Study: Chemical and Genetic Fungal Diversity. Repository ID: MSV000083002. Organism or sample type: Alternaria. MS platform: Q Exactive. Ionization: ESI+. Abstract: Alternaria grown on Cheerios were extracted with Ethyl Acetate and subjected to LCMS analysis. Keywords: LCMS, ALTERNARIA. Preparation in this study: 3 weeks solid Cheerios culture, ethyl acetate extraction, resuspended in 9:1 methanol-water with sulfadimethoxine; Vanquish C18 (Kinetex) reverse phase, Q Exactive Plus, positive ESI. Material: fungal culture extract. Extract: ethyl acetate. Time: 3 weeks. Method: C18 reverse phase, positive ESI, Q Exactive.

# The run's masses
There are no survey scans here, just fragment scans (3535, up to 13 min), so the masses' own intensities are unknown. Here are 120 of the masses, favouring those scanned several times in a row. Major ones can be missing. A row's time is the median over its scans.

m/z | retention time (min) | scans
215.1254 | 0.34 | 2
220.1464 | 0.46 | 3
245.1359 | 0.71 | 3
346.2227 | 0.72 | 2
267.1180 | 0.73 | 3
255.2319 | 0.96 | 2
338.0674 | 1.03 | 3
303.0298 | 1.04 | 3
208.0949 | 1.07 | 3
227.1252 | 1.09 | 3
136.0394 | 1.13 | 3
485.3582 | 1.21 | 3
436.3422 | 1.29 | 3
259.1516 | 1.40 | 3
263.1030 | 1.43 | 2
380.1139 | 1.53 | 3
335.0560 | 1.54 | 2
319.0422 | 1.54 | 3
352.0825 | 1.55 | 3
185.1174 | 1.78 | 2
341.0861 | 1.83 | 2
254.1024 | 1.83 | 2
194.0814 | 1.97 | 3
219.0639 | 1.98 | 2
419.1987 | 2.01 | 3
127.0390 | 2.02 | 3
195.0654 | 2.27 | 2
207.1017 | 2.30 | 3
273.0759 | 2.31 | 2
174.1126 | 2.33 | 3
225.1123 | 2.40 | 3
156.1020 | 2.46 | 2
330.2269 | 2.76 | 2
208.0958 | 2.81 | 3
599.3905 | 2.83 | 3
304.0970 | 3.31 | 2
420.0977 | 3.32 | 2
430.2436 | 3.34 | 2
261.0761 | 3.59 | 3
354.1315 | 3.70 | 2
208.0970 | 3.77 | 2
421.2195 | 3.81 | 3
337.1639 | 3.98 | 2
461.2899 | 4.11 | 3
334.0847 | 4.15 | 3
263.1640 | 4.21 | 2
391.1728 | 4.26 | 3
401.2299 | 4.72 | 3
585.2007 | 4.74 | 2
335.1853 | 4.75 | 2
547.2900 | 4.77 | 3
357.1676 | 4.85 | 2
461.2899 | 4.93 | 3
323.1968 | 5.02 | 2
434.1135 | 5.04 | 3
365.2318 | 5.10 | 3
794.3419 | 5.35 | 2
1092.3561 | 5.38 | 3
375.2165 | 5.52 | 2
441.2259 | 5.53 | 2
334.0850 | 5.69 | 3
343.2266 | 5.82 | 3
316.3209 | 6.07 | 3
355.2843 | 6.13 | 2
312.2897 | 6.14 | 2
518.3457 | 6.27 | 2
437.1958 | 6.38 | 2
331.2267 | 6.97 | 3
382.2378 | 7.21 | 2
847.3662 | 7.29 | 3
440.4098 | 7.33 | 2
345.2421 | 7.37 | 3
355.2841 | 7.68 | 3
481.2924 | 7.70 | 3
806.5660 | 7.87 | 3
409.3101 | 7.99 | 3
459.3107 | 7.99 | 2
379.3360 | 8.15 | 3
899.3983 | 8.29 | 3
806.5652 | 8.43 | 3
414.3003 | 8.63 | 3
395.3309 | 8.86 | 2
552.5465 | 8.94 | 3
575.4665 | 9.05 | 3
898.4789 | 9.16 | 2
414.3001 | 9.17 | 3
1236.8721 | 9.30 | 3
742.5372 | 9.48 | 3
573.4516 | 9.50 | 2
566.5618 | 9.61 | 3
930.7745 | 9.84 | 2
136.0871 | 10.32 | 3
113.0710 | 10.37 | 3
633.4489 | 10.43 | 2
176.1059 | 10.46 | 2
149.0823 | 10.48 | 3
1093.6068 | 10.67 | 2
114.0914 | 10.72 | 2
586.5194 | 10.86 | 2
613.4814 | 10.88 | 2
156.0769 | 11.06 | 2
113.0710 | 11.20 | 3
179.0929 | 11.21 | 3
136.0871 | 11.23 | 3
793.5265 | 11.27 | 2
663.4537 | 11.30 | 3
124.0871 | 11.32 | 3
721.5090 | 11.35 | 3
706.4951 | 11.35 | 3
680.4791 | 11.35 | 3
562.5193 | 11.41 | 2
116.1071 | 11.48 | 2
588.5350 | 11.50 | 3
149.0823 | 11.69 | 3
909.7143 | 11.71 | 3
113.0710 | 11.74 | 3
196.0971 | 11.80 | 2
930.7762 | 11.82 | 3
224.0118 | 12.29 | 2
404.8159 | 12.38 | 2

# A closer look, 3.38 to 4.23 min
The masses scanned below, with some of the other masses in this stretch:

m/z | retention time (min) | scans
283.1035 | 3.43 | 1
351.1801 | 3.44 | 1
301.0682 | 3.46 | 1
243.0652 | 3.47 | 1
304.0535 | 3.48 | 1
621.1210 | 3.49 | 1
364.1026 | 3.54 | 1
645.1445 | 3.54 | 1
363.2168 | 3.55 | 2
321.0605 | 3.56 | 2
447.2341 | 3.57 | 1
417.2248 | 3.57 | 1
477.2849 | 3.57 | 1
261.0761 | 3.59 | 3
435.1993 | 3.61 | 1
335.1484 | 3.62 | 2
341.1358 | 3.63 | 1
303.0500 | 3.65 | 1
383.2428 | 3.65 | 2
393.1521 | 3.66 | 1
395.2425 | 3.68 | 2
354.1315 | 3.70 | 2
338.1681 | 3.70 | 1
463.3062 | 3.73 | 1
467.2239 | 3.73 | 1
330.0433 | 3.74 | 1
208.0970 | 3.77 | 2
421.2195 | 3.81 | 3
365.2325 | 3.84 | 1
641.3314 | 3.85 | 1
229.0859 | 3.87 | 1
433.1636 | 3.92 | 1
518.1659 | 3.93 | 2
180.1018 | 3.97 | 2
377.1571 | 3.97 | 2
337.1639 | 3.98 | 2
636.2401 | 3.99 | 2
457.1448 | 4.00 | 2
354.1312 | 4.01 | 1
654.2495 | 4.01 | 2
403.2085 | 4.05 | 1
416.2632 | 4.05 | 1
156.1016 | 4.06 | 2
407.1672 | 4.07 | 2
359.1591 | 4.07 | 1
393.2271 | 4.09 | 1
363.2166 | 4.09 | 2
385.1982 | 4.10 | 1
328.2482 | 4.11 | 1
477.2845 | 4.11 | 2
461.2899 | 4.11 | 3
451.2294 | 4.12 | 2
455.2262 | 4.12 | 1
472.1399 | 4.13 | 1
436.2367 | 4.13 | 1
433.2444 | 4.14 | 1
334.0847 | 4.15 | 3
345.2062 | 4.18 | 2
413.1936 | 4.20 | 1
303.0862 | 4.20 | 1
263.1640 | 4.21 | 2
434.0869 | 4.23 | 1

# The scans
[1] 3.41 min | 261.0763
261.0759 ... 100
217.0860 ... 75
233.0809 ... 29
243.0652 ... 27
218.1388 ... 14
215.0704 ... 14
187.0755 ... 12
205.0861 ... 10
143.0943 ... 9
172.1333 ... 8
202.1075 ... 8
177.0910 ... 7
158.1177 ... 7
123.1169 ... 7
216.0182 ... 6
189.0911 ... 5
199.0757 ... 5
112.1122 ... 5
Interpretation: Composition C14H13O5+; not identified further. Confidence 1.00.
Annotated peaks: m/z 261.0759 precursor | m/z 243.0652 C14H11O4+ loss of H2O | m/z 233.0809 C13H13O4+ loss of CO | m/z 217.0860 C13H13O3+ loss of CO2 | m/z 215.0704 C13H11O3+ loss of CH2O2 | m/z 205.0861 C12H13O3+ loss of C2O2 | m/z 199.0757 C13H11O2+ loss of CH2O3 | m/z 189.0911 C12H13O2+ loss of C2O3 | m/z 187.0755 C12H11O2+ loss of C2H2O3 | m/z 177.0910 C11H13O2+ loss of C3O3

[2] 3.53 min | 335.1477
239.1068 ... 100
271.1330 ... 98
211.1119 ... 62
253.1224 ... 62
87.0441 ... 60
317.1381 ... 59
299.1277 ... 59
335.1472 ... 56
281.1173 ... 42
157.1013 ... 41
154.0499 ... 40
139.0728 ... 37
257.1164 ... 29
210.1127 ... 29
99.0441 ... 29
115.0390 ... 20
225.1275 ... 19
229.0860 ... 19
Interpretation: Composition C18H23O6+; not identified further. Confidence 0.99.
Annotated peaks: m/z 335.1472 precursor | m/z 317.1381 C18H21O5+ loss of H2O | m/z 299.1277 C18H19O4+ loss of 2 H2O | m/z 281.1173 C18H17O3+ loss of 3 H2O | m/z 271.1330 C17H19O3+ loss of CH2O2 + H2O | m/z 257.1164 C16H17O3+ loss of C2H6O3 | m/z 253.1224 C17H17O2+ | m/z 239.1068 C16H15O2+ | m/z 229.0860 C14H13O3+ | m/z 225.1275 C16H17O+ | m/z 211.1119 C15H15O+ | m/z 157.1013 C12H13+ | m/z 115.0390 C5H7O3+ | m/z 99.0441 C5H7O2+ | m/z 87.0441 C4H7O2+

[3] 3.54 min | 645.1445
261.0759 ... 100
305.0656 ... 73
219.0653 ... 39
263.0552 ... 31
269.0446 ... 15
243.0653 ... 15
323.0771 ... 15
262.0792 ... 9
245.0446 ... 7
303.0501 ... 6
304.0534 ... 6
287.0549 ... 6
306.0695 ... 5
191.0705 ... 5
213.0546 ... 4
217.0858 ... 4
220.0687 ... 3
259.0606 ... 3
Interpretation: Composition C30H29O16+; not identified further. Confidence 0.94.
Annotated peaks: m/z 323.0771 C15H15O8+ | m/z 305.0656 C15H13O7+ | m/z 303.0501 C15H11O7+ | m/z 287.0549 C15H11O6+ | m/z 269.0446 C15H9O5+ | m/z 263.0552 C13H11O6+ | m/z 261.0759 C14H13O5+ | m/z 245.0446 C13H9O5+ | m/z 243.0653 C14H11O4+ | m/z 219.0653 C12H11O4+ | m/z 217.0858 C13H13O3+ | m/z 213.0546 C13H9O3+ | m/z 191.0705 C11H11O3+

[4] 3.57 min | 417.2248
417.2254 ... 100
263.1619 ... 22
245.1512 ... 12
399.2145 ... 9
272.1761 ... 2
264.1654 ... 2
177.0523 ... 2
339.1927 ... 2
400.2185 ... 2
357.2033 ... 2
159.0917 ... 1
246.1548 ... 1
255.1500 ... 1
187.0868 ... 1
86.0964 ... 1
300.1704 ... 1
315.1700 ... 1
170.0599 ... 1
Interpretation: Likely formula C22H34O6 ([M+Na]+, ion C22H34NaO6+). Confidence 0.91.
Annotated peaks: m/z 417.2254 precursor | m/z 399.2145 C22H32NaO5+ loss of H2O | m/z 357.2033 C20H30NaO4+ loss of C2H4O2 | m/z 339.1927 C20H28NaO3+ loss of C2H6O3 | m/z 263.1619 C14H24NaO3+ | m/z 245.1512 C14H22NaO2+ | m/z 177.0523 C8H10NaO3+

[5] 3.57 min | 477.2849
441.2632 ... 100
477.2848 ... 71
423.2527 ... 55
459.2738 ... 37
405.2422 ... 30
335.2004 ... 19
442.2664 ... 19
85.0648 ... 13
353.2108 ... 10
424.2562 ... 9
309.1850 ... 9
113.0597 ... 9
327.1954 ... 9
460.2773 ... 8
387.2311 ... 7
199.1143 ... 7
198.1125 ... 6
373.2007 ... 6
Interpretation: Composition C27H41O7+; not identified further. Confidence 1.00.
Annotated peaks: m/z 477.2848 precursor | m/z 459.2738 C27H39O6+ loss of H2O | m/z 441.2632 C27H37O5+ loss of 2 H2O | m/z 423.2527 C27H35O4+ loss of 3 H2O | m/z 405.2422 C27H33O3+ | m/z 387.2311 C27H31O2+ | m/z 373.2007 C22H29O5+ | m/z 327.1954 C21H27O3+ | m/z 113.0597 C6H9O2+ | m/z 85.0648 C5H9O+

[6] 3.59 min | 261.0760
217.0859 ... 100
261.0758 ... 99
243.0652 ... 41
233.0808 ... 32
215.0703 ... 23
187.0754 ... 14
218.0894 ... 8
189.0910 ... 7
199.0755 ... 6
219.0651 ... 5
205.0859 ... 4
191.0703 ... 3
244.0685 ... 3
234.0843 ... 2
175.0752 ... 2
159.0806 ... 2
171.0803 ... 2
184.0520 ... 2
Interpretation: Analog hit: Genoketide A1 | CC(=O)Cc1cc2cccc(O)c2c(O)c1C(C)=O | [M+H]+ | delta +1.9793 | +O -CH2. 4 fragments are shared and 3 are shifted. Formula C14H12O5, [M+H]+. The link is tentative.
Annotated peaks: m/z 261.0758 precursor | m/z 243.0652 C14H11O4+ loss of H2O | m/z 219.0651 C12H11O4+ loss of C2H2O | m/z 217.0859 C13H13O3+ loss of CO2 | m/z 215.0703 C13H11O3+ loss of CH2O2 | m/z 199.0755 C13H11O2+ loss of CH2O3 | m/z 191.0703 C11H11O3+ loss of C3H2O2 | m/z 187.0754 C12H11O2+ loss of C2H2O3 | m/z 175.0752 C11H11O2+ loss of C3H2O3 | m/z 171.0803 C12H11O+ loss of C2H2O4

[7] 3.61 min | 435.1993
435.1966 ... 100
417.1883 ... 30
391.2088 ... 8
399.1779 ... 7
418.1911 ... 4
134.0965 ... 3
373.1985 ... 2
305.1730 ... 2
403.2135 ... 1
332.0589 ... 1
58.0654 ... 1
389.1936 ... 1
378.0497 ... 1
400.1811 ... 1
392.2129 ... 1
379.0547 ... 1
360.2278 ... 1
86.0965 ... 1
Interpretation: Likely formula C21H32O8 ([M+Na]+, ion C21H32NaO8+). Confidence 0.96.
Annotated peaks: m/z 435.1966 precursor | m/z 417.1883 C21H30NaO7+ loss of H2O | m/z 391.2088 C20H32NaO6+ loss of CO2 | m/z 389.1936 C20H30NaO6+ loss of CH2O2 | m/z 373.1985 C20H30NaO5+ loss of CH2O3 | m/z 305.1730 C16H26NaO4+

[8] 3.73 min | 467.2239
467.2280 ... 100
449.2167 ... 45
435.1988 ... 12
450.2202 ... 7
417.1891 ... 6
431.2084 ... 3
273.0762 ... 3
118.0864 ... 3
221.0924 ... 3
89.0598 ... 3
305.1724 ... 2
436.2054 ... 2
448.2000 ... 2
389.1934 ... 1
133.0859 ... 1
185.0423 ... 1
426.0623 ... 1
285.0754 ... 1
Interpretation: Likely formula C22H36O9 ([M+Na]+, ion C22H36NaO9+).

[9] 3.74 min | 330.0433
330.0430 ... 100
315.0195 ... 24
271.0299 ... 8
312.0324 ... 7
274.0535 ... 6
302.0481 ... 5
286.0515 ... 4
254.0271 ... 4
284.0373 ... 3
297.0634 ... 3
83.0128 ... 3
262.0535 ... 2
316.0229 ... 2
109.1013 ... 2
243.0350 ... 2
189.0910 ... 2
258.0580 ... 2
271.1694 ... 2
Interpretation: Likely formula C16H11NO5S ([M+H]+, ion C16H12NO5S+). Confidence 0.95.
Annotated peaks: m/z 330.0430 precursor | m/z 315.0195 C15H9NO5S+• | m/z 312.0324 C16H10NO4S+ loss of H2O | m/z 302.0481 C15H12NO4S+ loss of CO | m/z 297.0634 C16H11NO5+• | m/z 284.0373 C15H10NO3S+ loss of CH2O2 | m/z 274.0535 C14H12NO3S+ loss of C2O2 | m/z 271.0299 C14H9NO3S+• | m/z 258.0580 C14H12NO2S+ loss of C2O3 | m/z 254.0271 C14H8NO2S+ loss of C2H4O3 | m/z 83.0128 C4H3O2+

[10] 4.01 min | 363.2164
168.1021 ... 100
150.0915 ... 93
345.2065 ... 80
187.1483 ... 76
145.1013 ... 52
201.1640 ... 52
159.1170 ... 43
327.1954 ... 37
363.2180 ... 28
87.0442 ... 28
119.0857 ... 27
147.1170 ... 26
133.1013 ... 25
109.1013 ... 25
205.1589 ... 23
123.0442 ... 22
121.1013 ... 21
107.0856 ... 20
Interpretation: Likely formula C21H30O5 ([M+H]+, ion C21H31O5+). Confidence 0.79.
Annotated peaks: m/z 363.2180 precursor | m/z 345.2065 C21H29O4+ loss of H2O | m/z 327.1954 C21H27O3+ loss of 2 H2O | m/z 205.1589 C14H21O+ | m/z 201.1640 C15H21+ | m/z 187.1483 C14H19+ | m/z 159.1170 C12H15+ | m/z 147.1170 C11H15+ | m/z 145.1013 C11H13+ | m/z 133.1013 C10H13+ | m/z 123.0442 C7H7O2+ | m/z 121.1013 C9H13+ | m/z 119.0857 C9H11+ | m/z 109.1013 C8H13+ | m/z 107.0856 C8H11+ | m/z 87.0442 C4H7O2+

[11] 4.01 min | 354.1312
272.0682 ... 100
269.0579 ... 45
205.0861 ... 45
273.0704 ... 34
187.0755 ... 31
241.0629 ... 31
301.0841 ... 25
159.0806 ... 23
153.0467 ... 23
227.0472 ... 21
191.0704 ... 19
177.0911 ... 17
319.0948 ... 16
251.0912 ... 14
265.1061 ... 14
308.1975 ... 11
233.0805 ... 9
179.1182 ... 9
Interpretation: Tentative composition C14H25ClNO7+. Confidence 0.79.
Annotated peaks: m/z 319.0948 C14H20ClO6+ loss of H2O + NH3 | m/z 301.0841 C14H18ClO5+ loss of 2 H2O + NH3 | m/z 272.0682 C12H15ClNO4+ | m/z 269.0579 C13H14ClO4+ | m/z 241.0629 C12H14ClO3+ | m/z 227.0472 C11H12ClO3+ | m/z 205.0861 C12H13O3+ | m/z 191.0704 C11H11O3+ | m/z 187.0755 C12H11O2+ | m/z 177.0911 C11H13O2+ | m/z 159.0806 C11H11O+ | m/z 153.0467 C9H10Cl+

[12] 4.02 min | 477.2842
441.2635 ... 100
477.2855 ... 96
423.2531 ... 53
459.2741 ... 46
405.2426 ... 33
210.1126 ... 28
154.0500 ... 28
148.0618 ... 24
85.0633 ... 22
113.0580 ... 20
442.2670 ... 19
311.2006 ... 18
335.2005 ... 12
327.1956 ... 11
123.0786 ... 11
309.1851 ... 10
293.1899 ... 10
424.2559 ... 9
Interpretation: Composition C27H41O7+; not identified further. A better scan would help confirm this. Confidence 0.97.
Annotated peaks: m/z 477.2855 precursor | m/z 459.2741 C27H39O6+ loss of H2O | m/z 441.2635 C27H37O5+ loss of 2 H2O | m/z 423.2531 C27H35O4+ loss of 3 H2O | m/z 405.2426 C27H33O3+ | m/z 327.1956 C21H27O3+ | m/z 311.2006 C21H27O2+

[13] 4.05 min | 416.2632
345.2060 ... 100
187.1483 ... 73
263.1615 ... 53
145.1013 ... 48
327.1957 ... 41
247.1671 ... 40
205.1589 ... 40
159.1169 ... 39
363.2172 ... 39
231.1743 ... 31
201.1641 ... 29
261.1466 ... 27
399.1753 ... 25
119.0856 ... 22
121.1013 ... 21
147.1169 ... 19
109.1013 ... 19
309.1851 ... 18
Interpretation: Likely formula C21H34O7 ([M+NH4]+, ion C21H38NO7+). Confidence 0.80.
Annotated peaks: m/z 363.2172 C21H31O5+ loss of 2 H2O + NH3 | m/z 345.2060 C21H29O4+ | m/z 327.1957 C21H27O3+ | m/z 205.1589 C14H21O+ | m/z 201.1641 C15H21+ | m/z 187.1483 C14H19+ | m/z 159.1169 C12H15+ | m/z 147.1169 C11H15+ | m/z 145.1013 C11H13+ | m/z 121.1013 C9H13+ | m/z 119.0856 C9H11+ | m/z 109.1013 C8H13+

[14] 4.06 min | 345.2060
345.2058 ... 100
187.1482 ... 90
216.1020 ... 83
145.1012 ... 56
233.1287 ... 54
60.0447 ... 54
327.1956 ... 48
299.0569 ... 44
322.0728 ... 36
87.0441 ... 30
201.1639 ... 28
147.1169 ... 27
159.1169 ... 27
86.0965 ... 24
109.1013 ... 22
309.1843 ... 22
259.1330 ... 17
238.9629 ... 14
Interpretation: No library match. No formula scored well. Neutral losses: H2O to 327.1956, 2 H2O to 309.1843. By mass alone: 159.1169 C12H15+, 147.1169 C11H15+, 145.1012 C11H13+, 109.1013 C8H13+, 87.0441 C4H7O2+, 86.0965 C5H12N+, 60.0447 C2H6NO+. Often a marker: 86.0965 (leucine or isoleucine immonium); isomers are possible.

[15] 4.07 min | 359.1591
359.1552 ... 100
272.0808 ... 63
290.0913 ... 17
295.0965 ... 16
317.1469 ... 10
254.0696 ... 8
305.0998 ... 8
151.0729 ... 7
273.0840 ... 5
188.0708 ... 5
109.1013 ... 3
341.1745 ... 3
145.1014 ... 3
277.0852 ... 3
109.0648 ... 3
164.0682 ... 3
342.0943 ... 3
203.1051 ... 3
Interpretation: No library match. No formula scored well. By mass alone: 145.1014 C11H13+, 109.1013 C8H13+.

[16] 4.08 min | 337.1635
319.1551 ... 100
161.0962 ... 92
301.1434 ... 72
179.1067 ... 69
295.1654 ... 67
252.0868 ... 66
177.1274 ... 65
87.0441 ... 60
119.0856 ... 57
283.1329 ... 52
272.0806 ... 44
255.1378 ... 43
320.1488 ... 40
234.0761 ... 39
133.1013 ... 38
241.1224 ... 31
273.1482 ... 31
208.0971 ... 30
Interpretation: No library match. No formula scored well. Neutral losses: 2 H2O to 301.1434, 3 H2O to 283.1329, CH2O2 + H2O to 273.1482. By mass alone: 133.1013 C10H13+, 119.0856 C9H11+, 87.0441 C4H7O2+.

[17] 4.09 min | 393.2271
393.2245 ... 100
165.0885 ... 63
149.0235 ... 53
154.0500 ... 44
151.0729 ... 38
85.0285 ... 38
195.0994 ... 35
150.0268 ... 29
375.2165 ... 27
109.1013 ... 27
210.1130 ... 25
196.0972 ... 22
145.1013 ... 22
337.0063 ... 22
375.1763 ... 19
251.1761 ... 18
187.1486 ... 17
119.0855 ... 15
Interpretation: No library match. No formula scored well. Neutral losses: H2O to 375.2165. By mass alone: 154.0500 C7H8NO3+, 145.1013 C11H13+, 119.0855 C9H11+, 109.1013 C8H13+, 85.0285 C4H5O2+.

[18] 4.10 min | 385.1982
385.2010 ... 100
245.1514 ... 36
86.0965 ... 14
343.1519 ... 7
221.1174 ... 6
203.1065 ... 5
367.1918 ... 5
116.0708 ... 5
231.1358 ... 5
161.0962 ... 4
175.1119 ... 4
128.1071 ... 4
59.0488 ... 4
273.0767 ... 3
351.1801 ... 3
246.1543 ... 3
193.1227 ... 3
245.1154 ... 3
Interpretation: Elutes with scan 10, and together they fit one molecule, C21H30O5, as [M+H]+ there and [M+Na]+ here. Without that clue: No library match. No formula scored well. Neutral losses: C3H6 to 343.1519. By mass alone: 128.1071 C7H14NO+, 116.0708 C5H10NO2+, 86.0965 C5H12N+, 59.0488 C3H7O+. Often a marker: 86.0965 (leucine or isoleucine immonium); isomers are possible.

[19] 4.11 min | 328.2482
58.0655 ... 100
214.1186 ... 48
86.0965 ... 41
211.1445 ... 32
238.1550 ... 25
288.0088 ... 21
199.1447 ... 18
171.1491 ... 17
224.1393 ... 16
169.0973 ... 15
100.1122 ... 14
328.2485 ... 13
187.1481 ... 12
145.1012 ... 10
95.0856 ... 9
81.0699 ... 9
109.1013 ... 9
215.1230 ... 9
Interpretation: Composition C18H34NO4+; not identified further. A better scan would help confirm this.

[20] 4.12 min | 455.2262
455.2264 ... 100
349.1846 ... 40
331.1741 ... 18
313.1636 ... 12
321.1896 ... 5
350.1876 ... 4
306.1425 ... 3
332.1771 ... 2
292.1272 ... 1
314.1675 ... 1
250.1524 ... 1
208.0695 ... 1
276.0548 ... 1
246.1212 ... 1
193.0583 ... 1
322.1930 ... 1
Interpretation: [M+Na]+ of C22H32N4O5; a weak lead is CC(C)CC1NC(=O)C(C)N(C)C(=O)CNC(=O)C(C(O)c2ccccc2)N(C)C1=O or something close to it. Confidence 0.52.
Annotated peaks: m/z 455.2264 precursor | m/z 349.1846 C15H26N4NaO4+ | m/z 331.1741 C15H24N4NaO3+ | m/z 321.1896 C14H26N4NaO3+ | m/z 313.1636 C15H22N4NaO2+ | m/z 306.1425 C13H21N3NaO4+

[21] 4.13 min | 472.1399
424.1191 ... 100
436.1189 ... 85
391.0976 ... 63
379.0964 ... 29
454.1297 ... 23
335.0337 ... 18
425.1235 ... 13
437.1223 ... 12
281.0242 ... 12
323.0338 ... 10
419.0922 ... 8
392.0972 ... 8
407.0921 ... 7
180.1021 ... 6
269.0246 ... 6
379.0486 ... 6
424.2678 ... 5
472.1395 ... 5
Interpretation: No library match. No formula scored well. Neutral losses: H2O to 454.1297, 2 H2O to 436.1189.

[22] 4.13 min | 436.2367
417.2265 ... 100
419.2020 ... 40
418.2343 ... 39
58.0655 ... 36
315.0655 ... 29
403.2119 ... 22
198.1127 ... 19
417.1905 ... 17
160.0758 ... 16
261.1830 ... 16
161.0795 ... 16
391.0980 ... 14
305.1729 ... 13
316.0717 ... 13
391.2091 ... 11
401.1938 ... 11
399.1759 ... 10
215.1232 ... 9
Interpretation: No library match. No formula scored well. By mass alone: 58.0655 C3H8N+.

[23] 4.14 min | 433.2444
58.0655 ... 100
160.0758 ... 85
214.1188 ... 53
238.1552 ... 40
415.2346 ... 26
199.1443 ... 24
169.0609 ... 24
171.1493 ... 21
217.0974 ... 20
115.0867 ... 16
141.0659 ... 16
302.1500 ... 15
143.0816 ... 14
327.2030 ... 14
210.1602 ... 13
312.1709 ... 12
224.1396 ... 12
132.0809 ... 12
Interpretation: Elutes with scan 20, and the two masses fit one molecule, C22H32N4O5, as [M+Na]+ there and [M+H]+ here. [M+H]+ of C22H32N4O5; a weak lead is CC(C)CC1NC(=O)C(C)N(C)C(=O)CNC(=O)C(C(O)c2ccccc2)N(C)C1=O or something close to it. Confidence 0.66. Likely class: Carboxylic acids and derivatives.
Annotated peaks: m/z 415.2346 C22H31N4O4+ loss of H2O | m/z 327.2030 C15H27N4O4+ | m/z 312.1709 C18H22N3O2+ | m/z 302.1500 C16H20N3O3+ | m/z 238.1552 C12H20N3O2+ | m/z 224.1396 C11H18N3O2+ | m/z 217.0974 C12H13N2O2+ | m/z 214.1188 C9H16N3O3+ | m/z 210.1602 C11H20N3O+ | m/z 199.1443 C10H19N2O2+ | m/z 171.1493 C9H19N2O+ | m/z 169.0609 C7H9N2O3+ | m/z 160.0758 C10H10NO+ | m/z 143.0816 C6H11N2O2+ | m/z 141.0659 C6H9N2O2+ | m/z 132.0809 C9H10N+ | m/z 115.0867 C5H11N2O+ | m/z 58.0655 C3H8N+

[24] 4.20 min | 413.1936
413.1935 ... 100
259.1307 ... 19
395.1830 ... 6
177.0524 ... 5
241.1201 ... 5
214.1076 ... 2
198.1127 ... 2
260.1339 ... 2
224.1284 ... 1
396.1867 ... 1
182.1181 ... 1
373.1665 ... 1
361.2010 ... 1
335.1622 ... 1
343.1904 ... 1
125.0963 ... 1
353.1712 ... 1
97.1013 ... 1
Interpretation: Likely formula C22H30O6 ([M+Na]+, ion C22H30NaO6+). Confidence 0.93.
Annotated peaks: m/z 413.1935 precursor | m/z 395.1830 C22H28NaO5+ loss of H2O | m/z 259.1307 C14H20NaO3+ | m/z 241.1201 C14H18NaO2+ | m/z 177.0524 C8H10NaO3+

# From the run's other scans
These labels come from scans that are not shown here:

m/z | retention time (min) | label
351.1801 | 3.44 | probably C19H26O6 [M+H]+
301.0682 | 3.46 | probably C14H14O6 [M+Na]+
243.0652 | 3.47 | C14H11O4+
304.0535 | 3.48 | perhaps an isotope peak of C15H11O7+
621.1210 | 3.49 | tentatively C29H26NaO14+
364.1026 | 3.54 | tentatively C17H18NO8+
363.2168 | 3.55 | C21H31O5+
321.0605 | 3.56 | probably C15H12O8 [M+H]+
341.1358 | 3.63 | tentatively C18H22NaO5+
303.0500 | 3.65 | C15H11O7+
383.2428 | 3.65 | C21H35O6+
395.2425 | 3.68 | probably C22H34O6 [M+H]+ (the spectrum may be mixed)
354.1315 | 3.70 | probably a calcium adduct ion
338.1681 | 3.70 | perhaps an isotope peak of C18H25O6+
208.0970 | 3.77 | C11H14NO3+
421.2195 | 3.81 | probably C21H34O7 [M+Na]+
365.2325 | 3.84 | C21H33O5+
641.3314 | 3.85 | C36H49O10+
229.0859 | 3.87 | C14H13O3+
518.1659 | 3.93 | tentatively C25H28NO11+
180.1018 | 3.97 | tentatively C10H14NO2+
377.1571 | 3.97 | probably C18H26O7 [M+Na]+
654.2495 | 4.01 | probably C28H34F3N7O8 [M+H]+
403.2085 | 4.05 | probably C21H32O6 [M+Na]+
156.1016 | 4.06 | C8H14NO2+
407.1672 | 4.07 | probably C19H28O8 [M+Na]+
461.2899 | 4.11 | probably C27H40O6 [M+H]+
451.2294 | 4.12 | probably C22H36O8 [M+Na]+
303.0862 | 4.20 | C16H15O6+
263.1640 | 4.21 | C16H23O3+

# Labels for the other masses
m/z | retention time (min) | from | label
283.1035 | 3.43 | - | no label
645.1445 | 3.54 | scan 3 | C30H29O16+
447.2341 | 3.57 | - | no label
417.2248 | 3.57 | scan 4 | probably C22H34O6 [M+Na]+
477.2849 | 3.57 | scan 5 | C27H41O7+
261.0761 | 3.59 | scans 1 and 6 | probably C14H12O5 [M+H]+
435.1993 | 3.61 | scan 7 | probably C21H32O8 [M+Na]+
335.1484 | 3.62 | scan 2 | C18H23O6+
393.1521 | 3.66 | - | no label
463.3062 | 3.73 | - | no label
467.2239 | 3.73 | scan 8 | probably C22H36O9 [M+Na]+
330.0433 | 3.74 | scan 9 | probably C16H11NO5S [M+H]+
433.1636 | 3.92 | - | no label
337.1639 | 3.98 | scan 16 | no label
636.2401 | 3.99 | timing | probably [M+H-H2O]+ of the molecule that gives 654.2495 (C28H34F3N7O8)
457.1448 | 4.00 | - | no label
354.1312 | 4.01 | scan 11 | tentatively C14H25ClNO7+
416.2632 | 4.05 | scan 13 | probably C21H34O7 [M+NH4]+
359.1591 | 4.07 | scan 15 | no label
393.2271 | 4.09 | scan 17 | no label
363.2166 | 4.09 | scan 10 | probably C21H30O5 [M+H]+
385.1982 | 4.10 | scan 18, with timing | probably [M+Na]+ of the molecule that gives 363.2166 (C21H30O5)
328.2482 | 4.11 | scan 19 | probably C18H34NO4+
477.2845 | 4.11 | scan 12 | probably C27H41O7+
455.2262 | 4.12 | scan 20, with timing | probably [M+Na]+ of the molecule that gives 433.2444 (C22H32N4O5)
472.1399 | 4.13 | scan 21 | no label
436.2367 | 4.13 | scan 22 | no label
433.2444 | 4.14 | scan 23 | tentatively CC(C)CC1NC(=O)C(C)N(C)C(=O)CNC(=O)C(C(O)c2ccccc2)N(C)C1=O or an isomer, C22H32N4O5 [M+H]+
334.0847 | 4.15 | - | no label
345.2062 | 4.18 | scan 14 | no label
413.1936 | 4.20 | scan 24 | probably C22H30O6 [M+Na]+
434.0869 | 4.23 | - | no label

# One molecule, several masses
- At 4.01 min, 2 masses probably come from one molecule, C28H34F3N7O8: 654.2495 [M+H]+ and 636.2401 [M+H-H2O]+.
- At 4.09 min, 2 masses probably come from one molecule, C21H30O5: 363.2166 [M+H]+ and 385.1982 [M+Na]+.
- At 4.14 min, 2 masses probably come from one molecule, tentatively CC(C)CC1NC(=O)C(C)N(C)C(=O)CNC(=O)C(C(O)c2ccccc2)N(C)C1=O or an isomer (C22H32N4O5): 433.2444 [M+H]+ and 455.2262 [M+Na]+.